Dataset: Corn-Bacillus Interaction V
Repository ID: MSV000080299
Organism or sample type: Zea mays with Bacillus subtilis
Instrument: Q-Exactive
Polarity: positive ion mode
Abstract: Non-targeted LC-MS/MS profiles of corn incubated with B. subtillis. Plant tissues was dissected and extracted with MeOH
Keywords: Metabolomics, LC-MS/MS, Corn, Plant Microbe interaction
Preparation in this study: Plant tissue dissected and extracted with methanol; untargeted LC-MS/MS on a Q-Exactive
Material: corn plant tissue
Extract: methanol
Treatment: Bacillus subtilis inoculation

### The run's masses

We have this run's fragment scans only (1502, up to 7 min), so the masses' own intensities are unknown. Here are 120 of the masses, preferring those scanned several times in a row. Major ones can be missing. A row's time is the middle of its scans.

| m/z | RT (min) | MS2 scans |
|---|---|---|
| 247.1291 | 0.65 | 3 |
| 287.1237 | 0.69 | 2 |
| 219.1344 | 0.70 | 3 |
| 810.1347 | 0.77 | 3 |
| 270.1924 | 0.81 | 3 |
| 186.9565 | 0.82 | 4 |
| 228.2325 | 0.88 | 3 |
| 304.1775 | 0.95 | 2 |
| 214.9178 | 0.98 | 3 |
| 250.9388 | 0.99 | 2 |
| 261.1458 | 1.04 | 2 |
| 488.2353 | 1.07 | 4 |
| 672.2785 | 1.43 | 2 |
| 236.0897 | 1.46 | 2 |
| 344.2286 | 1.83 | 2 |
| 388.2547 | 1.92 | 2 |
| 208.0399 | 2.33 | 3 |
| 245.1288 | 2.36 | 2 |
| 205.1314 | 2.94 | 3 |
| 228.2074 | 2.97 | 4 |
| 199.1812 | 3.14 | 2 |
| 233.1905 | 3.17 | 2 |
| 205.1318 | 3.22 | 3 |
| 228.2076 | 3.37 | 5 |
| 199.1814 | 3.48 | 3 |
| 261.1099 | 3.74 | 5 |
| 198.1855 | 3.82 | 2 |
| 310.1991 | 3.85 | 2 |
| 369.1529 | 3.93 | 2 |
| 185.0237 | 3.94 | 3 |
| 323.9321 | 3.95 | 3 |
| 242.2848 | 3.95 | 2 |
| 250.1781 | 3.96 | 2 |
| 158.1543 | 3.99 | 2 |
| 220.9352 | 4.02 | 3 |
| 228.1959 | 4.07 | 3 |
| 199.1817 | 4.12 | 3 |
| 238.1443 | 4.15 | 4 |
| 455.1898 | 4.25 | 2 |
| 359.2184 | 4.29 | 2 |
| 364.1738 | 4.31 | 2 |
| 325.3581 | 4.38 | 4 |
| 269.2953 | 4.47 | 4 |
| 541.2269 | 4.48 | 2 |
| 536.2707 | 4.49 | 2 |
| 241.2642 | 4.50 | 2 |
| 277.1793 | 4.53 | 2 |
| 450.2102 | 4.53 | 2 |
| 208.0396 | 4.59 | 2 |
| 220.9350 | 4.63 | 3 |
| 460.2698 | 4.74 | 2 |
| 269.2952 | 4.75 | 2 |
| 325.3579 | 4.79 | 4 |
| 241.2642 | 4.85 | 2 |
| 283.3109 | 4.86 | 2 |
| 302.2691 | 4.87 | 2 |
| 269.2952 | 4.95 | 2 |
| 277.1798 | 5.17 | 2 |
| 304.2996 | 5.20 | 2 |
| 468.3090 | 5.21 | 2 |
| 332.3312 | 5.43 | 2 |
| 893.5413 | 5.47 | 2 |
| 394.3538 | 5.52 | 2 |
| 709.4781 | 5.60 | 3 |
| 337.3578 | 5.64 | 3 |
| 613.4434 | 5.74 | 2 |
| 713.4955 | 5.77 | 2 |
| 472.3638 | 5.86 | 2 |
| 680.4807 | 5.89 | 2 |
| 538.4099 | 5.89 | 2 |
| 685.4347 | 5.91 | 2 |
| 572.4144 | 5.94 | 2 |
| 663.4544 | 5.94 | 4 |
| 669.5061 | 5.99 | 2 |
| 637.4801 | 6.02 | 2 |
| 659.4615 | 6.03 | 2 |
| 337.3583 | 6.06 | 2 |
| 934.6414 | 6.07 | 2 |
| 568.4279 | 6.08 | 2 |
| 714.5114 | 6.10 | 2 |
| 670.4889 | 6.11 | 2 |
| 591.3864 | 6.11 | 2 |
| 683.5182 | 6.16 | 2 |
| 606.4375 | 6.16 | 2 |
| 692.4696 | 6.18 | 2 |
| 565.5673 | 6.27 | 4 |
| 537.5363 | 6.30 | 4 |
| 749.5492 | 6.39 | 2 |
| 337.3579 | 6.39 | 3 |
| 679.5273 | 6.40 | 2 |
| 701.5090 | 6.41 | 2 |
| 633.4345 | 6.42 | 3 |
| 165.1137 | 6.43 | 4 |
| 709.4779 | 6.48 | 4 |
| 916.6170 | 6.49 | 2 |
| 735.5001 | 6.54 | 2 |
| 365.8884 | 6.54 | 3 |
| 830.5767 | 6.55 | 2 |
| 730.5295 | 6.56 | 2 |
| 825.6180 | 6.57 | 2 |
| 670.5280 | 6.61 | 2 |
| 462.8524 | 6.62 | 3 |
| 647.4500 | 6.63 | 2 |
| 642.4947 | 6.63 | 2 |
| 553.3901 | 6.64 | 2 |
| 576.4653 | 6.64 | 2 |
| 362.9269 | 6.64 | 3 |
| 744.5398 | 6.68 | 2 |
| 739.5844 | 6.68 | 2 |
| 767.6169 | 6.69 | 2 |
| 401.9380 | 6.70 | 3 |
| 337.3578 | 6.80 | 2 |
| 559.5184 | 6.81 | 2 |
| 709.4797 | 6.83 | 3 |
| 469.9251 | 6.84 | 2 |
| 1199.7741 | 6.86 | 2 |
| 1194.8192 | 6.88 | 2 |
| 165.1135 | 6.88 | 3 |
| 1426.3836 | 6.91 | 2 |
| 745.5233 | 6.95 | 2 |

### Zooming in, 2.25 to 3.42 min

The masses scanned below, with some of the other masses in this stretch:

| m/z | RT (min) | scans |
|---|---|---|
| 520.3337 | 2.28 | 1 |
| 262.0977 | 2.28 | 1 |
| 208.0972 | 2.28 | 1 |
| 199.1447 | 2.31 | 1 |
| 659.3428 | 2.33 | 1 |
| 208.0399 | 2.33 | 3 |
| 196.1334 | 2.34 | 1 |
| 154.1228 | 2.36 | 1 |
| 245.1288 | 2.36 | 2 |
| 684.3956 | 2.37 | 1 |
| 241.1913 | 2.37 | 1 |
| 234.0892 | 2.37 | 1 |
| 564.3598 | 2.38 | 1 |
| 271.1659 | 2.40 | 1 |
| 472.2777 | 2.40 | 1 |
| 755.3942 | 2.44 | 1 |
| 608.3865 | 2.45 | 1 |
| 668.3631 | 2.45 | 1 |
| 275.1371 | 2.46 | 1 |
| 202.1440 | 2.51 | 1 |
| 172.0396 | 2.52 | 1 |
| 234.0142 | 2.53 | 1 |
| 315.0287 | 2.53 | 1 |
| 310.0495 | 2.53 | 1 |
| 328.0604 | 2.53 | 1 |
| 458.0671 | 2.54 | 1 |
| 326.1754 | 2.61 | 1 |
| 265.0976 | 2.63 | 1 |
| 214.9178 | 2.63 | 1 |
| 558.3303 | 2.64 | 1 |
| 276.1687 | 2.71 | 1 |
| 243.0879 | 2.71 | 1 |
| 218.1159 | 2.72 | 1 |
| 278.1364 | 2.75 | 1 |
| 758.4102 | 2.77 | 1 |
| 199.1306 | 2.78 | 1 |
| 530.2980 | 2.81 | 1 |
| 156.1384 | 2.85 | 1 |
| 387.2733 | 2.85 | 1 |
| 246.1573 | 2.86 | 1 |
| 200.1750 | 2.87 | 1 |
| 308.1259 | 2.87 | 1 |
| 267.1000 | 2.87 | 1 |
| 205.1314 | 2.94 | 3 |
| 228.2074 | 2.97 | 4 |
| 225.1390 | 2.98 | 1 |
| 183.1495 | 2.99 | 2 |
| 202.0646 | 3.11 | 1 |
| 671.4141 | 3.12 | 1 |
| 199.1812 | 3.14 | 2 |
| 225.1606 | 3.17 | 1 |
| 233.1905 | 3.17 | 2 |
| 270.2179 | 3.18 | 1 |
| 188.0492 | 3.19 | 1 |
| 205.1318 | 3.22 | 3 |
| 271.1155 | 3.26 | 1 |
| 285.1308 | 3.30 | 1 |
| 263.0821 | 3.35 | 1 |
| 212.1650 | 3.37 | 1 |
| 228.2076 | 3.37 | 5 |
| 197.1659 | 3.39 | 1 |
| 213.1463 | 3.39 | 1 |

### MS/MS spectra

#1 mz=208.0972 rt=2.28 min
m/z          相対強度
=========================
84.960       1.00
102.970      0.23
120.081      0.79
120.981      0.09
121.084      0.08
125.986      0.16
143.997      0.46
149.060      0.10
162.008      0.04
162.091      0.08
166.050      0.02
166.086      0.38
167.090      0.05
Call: C11H13NO3, seen as [M+H]+; assigned to N-acetylphenylalanine, CC(=O)NC(Cc1ccccc1)C(=O)O. Some main peaks are unassigned, so the spectrum may be mixed.

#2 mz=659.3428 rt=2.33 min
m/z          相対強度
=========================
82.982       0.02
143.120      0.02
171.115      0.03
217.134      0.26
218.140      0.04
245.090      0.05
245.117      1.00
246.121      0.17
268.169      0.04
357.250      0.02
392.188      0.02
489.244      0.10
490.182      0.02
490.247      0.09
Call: Likely CC(NC(=O)C(N)C(C)C)C(=O)N1CCCC1C(=O)NC(Cc1ccccc1)C(=O)N1CCCC1C(=O)NC(CCC(=O)O)C(=O)O or a close isomer (C32H46N6O9, [M+H]+). Class: Carboxylic acids and derivatives.

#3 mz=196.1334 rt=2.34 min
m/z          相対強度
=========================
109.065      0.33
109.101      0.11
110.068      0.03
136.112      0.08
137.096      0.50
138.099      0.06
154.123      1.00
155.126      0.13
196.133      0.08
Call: Ion formula C11H18NO2+; adduct and structure open.

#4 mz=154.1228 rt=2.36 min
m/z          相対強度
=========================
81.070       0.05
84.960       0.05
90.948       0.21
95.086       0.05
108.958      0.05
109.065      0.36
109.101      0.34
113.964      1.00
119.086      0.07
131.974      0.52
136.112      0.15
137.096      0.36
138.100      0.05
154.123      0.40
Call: Ion formula C9H16NO+; adduct and structure open. Some main peaks are unassigned, so the spectrum may be mixed.

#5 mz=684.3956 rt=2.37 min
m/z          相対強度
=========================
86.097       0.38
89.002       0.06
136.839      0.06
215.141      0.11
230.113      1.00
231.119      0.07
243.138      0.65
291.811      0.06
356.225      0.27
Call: Ion formula C31H54N7O10+; adduct and structure open. Class: Carboxylic acids and derivatives.

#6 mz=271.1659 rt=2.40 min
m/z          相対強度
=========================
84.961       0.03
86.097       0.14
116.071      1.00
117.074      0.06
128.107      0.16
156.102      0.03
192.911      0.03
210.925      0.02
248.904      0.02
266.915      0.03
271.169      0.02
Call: C13H23N2O4+; most likely C13H22N2O4 as [M+H]+. No structure assigned. Class: Carboxylic acids and derivatives.
Possible structures for C13H22N2O4 [M+H]+ (probability): 0.10 CC(=O)NC(CC(C)C)C(=O)N1CCCC1C(=O)O; 0.07 CCC(C)C(NC(C)=O)C(=O)N1CCCC1C(=O)O (in silico); 0.83 other

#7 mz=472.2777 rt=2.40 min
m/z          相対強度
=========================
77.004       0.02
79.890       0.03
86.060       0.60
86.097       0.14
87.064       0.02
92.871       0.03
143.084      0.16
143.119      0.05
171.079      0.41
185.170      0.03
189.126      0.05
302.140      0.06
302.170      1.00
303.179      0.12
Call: C21H38N5O7+; most likely C21H37N5O7 as [M+H]+. No structure assigned. Class: Carboxylic acids and derivatives.

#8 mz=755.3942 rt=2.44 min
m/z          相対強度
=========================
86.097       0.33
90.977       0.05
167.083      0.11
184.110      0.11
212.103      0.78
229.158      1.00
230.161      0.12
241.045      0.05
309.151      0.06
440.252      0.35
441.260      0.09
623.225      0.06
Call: C33H55N8O12+; most likely C33H54N8O12 as [M+H]+. No structure assigned.

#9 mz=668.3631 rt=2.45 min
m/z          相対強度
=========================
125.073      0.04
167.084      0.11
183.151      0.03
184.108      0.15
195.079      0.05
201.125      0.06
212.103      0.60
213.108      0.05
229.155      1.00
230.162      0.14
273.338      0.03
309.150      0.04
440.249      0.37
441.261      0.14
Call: C30H50N7O10+; most likely C30H49N7O10 as [M+H]+. No structure assigned. Class: Peptidomimetics.

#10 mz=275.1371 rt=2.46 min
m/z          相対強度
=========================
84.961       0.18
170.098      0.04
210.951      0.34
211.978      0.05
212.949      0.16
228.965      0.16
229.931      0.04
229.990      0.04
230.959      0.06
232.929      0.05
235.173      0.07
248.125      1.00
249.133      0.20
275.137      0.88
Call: Ion formula probably C13H20N2NaO3+.

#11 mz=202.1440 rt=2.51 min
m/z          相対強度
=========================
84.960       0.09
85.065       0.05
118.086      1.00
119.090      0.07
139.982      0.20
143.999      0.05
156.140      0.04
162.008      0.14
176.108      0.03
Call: C10H20NO3+; most likely C10H19NO3 as [M+H]+. No structure assigned. Class: Carboxylic acids and derivatives.

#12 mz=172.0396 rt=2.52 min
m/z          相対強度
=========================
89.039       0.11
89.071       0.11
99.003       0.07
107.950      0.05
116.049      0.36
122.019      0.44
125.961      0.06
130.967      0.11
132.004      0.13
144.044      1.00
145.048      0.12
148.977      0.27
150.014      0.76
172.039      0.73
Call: Ion formula probably C10H6NO2+. The call may need more than this one scan.

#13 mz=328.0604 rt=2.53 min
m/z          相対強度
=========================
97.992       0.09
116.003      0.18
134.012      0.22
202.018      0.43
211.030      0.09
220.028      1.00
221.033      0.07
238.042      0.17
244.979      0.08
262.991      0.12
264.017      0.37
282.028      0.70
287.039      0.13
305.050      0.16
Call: Probably not a sample metabolite as such: calcium adduct ion, CaC14H17O5Na+.

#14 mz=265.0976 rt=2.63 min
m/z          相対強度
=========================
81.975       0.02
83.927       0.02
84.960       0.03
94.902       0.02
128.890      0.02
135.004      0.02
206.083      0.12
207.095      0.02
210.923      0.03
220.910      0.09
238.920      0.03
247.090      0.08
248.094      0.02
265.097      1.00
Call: Ion formula C16H13N2O2+; adduct and structure open.

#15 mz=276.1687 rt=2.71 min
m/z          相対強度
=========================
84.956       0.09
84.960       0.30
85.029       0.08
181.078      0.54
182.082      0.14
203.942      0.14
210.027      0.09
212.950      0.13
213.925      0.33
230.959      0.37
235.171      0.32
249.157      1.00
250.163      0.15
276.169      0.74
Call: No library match. No confident formula. Mass differences fit HCN to 249.157. Low-mass fragments fit 85.029 C4H5O2+.

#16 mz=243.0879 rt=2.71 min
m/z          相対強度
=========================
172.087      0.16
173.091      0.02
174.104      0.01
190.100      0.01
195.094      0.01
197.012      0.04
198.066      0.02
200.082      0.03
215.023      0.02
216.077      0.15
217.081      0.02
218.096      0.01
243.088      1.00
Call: [M+H]+, C12H10N4O2, Cc1cc2nc3[nH]c(=O)[nH]c(=O)c3nc2cc1C, lumichrome [level 2]. Class: Organoheterocyclic compounds > Pteridines and derivatives.

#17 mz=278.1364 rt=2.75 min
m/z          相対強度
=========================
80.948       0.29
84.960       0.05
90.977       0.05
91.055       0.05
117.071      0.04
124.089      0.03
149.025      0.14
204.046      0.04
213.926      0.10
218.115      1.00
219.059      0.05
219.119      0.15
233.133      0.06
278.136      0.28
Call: Ion formula probably C13H21NNaO4+.

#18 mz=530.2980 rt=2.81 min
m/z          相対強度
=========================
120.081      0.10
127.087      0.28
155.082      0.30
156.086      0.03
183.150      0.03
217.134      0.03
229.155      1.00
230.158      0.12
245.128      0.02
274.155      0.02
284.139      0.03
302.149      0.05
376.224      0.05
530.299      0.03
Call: C27H40N5O6+; most likely C27H39N5O6 as [M+H]+. No structure assigned. Class: Polypeptides.
Possible structures for C27H39N5O6 [M+H]+ (probability): 0.49 CCC(C)C(NC(=O)C1CCCN1C(=O)C(Cc1ccccc1)NC(=O)C1CCCN1C(=O)CN)C(=O)O; 0.21 CC(C)CC(NC(=O)C1CCCN1C(=O)C(Cc1ccccc1)NC(=O)C1CCCN1C(=O)CN)C(=O)O; 0.30 other

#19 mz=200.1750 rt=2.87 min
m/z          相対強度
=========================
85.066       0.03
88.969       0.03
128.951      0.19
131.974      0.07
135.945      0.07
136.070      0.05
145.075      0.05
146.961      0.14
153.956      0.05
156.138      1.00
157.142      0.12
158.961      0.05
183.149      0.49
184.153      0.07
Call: Ion formula C10H22N3O+; adduct and structure open.

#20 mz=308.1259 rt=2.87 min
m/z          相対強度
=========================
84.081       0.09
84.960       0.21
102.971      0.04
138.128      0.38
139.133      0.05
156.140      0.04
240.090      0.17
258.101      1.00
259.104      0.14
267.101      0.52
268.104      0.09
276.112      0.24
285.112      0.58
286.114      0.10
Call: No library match. No confident formula. Low-mass fragments fit 138.128 C9H16N+, 84.081 C5H10N+.

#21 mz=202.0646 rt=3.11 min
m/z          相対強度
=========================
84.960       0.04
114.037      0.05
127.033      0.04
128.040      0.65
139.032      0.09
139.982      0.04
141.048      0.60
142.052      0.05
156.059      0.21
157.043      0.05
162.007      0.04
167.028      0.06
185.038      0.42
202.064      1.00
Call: Tentatively Ovothiol A, Cn1cnc(S)c1CC(N)C(=O)O (C7H11N3O2S, [M+H]+). Class: Carboxylic acids and derivatives.
Possible structures for C7H11N3O2S [M+H]+ (probability): 0.54 Ovothiol A, Cn1cnc(S)c1CC(N)C(=O)O; 0.09 Cn1cnc(CC(N)C(=O)O)c1S; 0.05 Cn1c(CC(N)C(=O)O)c[nH]c1=S; 0.32 other

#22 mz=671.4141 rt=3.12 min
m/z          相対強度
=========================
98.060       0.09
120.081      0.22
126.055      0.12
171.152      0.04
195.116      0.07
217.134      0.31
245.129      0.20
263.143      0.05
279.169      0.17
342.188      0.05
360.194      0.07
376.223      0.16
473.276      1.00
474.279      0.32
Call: Tentatively CC(C)CC(NC(=O)C(Cc1ccccc1)NC(=O)C1CCCN1C(=O)C1CCCN1C(=O)C(NC(=O)C(N)C(C)C)C(C)C)C(=O)O or a related isomer (C35H54N6O7, [M+H]+). Class: Polypeptides.

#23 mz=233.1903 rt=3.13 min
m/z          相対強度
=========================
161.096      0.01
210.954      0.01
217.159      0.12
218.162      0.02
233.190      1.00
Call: C16H25O+; most likely C16H24O as [M+H]+. No structure assigned.
Possible structures for C16H24O [M+H]+ (probability): 0.11 1-(3,5-ditert-butylphenyl)ethanone, CC(=O)c1cc(C(C)(C)C)cc(C(C)(C)C)c1; 0.04 p-Octylacetophenone, CCCCCCCCc1ccc(C(C)=O)cc1; 0.85 other

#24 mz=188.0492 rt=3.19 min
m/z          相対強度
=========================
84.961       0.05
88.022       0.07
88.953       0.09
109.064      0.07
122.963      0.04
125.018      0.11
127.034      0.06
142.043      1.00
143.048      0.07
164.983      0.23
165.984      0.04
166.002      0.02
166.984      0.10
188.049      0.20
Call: Ion formula probably C6H10N3O2S+.

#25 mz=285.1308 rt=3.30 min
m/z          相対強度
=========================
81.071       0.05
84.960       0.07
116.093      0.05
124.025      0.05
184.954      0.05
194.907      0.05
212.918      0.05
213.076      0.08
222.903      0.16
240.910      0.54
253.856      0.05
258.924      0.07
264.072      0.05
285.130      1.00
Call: Likely inorganic or metal-containing ion.

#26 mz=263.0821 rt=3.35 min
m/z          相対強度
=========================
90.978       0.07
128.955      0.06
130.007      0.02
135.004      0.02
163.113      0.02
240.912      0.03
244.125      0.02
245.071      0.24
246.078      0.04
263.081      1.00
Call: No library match. Ranked ion formulas (unconfirmed): C16H11N2O2+ 0.90. The first would be C16H10N2O2 as [M+H]+. Mass differences fit H2O to 245.071.

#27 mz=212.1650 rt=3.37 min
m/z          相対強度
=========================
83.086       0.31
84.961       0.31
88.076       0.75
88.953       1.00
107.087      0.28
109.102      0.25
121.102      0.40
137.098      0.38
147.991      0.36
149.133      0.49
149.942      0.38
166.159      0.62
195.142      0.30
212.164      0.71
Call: Ion formula C12H22NO2+; adduct and structure open. Another ion of the same compound would help confirm this.

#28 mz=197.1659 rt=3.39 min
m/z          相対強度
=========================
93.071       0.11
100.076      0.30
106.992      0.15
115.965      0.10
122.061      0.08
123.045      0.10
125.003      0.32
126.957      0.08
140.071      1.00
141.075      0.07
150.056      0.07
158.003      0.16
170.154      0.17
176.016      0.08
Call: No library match. No confident formula. Mass differences fit HCN to 170.154. Low-mass fragments fit 170.154 C10H20NO+, 100.076 C5H10NO+, 93.071 C7H9+.

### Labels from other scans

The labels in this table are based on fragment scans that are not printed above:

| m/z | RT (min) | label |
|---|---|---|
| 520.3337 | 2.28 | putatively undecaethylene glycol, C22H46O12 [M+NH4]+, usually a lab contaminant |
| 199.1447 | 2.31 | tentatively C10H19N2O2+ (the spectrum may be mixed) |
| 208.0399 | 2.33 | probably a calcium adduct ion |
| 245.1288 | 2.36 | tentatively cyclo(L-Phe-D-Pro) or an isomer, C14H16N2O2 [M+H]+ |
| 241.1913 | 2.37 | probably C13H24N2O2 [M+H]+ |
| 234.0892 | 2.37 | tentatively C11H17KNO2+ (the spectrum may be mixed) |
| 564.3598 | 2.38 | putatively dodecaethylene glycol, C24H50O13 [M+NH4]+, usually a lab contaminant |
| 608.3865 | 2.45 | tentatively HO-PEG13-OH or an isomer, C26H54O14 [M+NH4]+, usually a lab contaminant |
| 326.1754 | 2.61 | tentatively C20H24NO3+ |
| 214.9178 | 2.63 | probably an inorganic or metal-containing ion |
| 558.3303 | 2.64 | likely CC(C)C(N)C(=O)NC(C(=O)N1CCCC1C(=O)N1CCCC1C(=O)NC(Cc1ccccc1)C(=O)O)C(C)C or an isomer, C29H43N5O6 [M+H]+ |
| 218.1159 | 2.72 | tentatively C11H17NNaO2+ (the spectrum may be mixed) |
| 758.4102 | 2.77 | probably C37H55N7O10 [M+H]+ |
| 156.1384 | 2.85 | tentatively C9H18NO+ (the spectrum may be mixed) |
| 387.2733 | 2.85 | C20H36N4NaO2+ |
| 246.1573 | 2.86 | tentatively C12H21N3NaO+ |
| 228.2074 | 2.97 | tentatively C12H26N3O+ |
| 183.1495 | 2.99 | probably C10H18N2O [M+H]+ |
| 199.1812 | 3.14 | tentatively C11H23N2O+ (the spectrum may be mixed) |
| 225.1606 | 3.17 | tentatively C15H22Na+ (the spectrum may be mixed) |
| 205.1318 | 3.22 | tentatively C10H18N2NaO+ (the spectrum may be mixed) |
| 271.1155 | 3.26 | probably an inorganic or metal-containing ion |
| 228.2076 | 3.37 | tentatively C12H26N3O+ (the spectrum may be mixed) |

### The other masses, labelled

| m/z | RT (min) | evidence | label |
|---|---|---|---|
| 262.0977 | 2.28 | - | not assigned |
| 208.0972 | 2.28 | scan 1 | likely N-acetylphenylalanine, C11H13NO3 [M+H]+ (the spectrum may be mixed) |
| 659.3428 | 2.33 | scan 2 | likely CC(NC(=O)C(N)C(C)C)C(=O)N1CCCC1C(=O)NC(Cc1ccccc1)C(=O)N1CCCC1C(=O)NC(CCC(=O)O)C(=O)O or an isomer, C32H46N6O9 [M+H]+ |
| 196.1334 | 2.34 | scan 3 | C11H18NO2+ |
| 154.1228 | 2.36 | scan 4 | probably C9H16NO+ (the spectrum may be mixed) |
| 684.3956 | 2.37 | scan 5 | C31H54N7O10+ |
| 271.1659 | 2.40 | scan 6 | probably C13H22N2O4 [M+H]+ |
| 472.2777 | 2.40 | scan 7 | probably C21H37N5O7 [M+H]+ |
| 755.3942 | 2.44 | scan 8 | probably C33H54N8O12 [M+H]+ |
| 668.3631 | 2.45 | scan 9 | probably C30H49N7O10 [M+H]+ |
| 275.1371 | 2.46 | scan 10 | tentatively C13H20N2NaO3+ |
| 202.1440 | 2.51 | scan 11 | probably C10H19NO3 [M+H]+ |
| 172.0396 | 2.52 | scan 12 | tentatively C10H6NO2+ |
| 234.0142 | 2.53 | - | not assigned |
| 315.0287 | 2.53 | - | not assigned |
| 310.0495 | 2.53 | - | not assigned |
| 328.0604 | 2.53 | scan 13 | probably a calcium adduct ion |
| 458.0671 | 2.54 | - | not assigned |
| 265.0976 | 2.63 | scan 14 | probably C16H13N2O2+ |
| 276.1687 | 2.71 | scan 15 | not assigned |
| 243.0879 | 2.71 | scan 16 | putatively lumichrome, C12H10N4O2 [M+H]+ |
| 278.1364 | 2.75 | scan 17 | tentatively C13H21NNaO4+ |
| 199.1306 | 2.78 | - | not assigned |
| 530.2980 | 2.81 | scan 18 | probably C27H39N5O6 [M+H]+ |
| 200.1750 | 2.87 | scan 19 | C10H22N3O+ |
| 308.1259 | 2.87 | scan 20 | not assigned |
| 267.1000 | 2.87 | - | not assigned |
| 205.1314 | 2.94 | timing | probably [M+Na]+ of the molecule that gives 183.1495 (C10H18N2O) |
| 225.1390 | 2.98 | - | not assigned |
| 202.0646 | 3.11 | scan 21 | tentatively Ovothiol A, C7H11N3O2S [M+H]+ |
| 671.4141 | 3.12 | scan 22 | tentatively CC(C)CC(NC(=O)C(Cc1ccccc1)NC(=O)C1CCCN1C(=O)C1CCCN1C(=O)C(NC(=O)C(N)C(C)C)C(C)C)C(=O)O or an isomer, C35H54N6O7 [M+H]+ |
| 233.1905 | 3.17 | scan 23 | probably C16H24O [M+H]+ |
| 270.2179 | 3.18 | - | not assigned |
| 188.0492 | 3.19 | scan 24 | tentatively C6H10N3O2S+ |
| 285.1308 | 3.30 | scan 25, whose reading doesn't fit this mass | not assigned |
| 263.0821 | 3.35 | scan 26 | not assigned |
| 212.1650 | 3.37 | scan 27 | probably C12H22NO2+ |
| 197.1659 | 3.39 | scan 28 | not assigned |
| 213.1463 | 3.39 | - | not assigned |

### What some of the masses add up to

- At 2.99 min, 2 masses probably come from one molecule, C10H18N2O: 183.1495 [M+H]+ and 205.1314 [M+Na]+.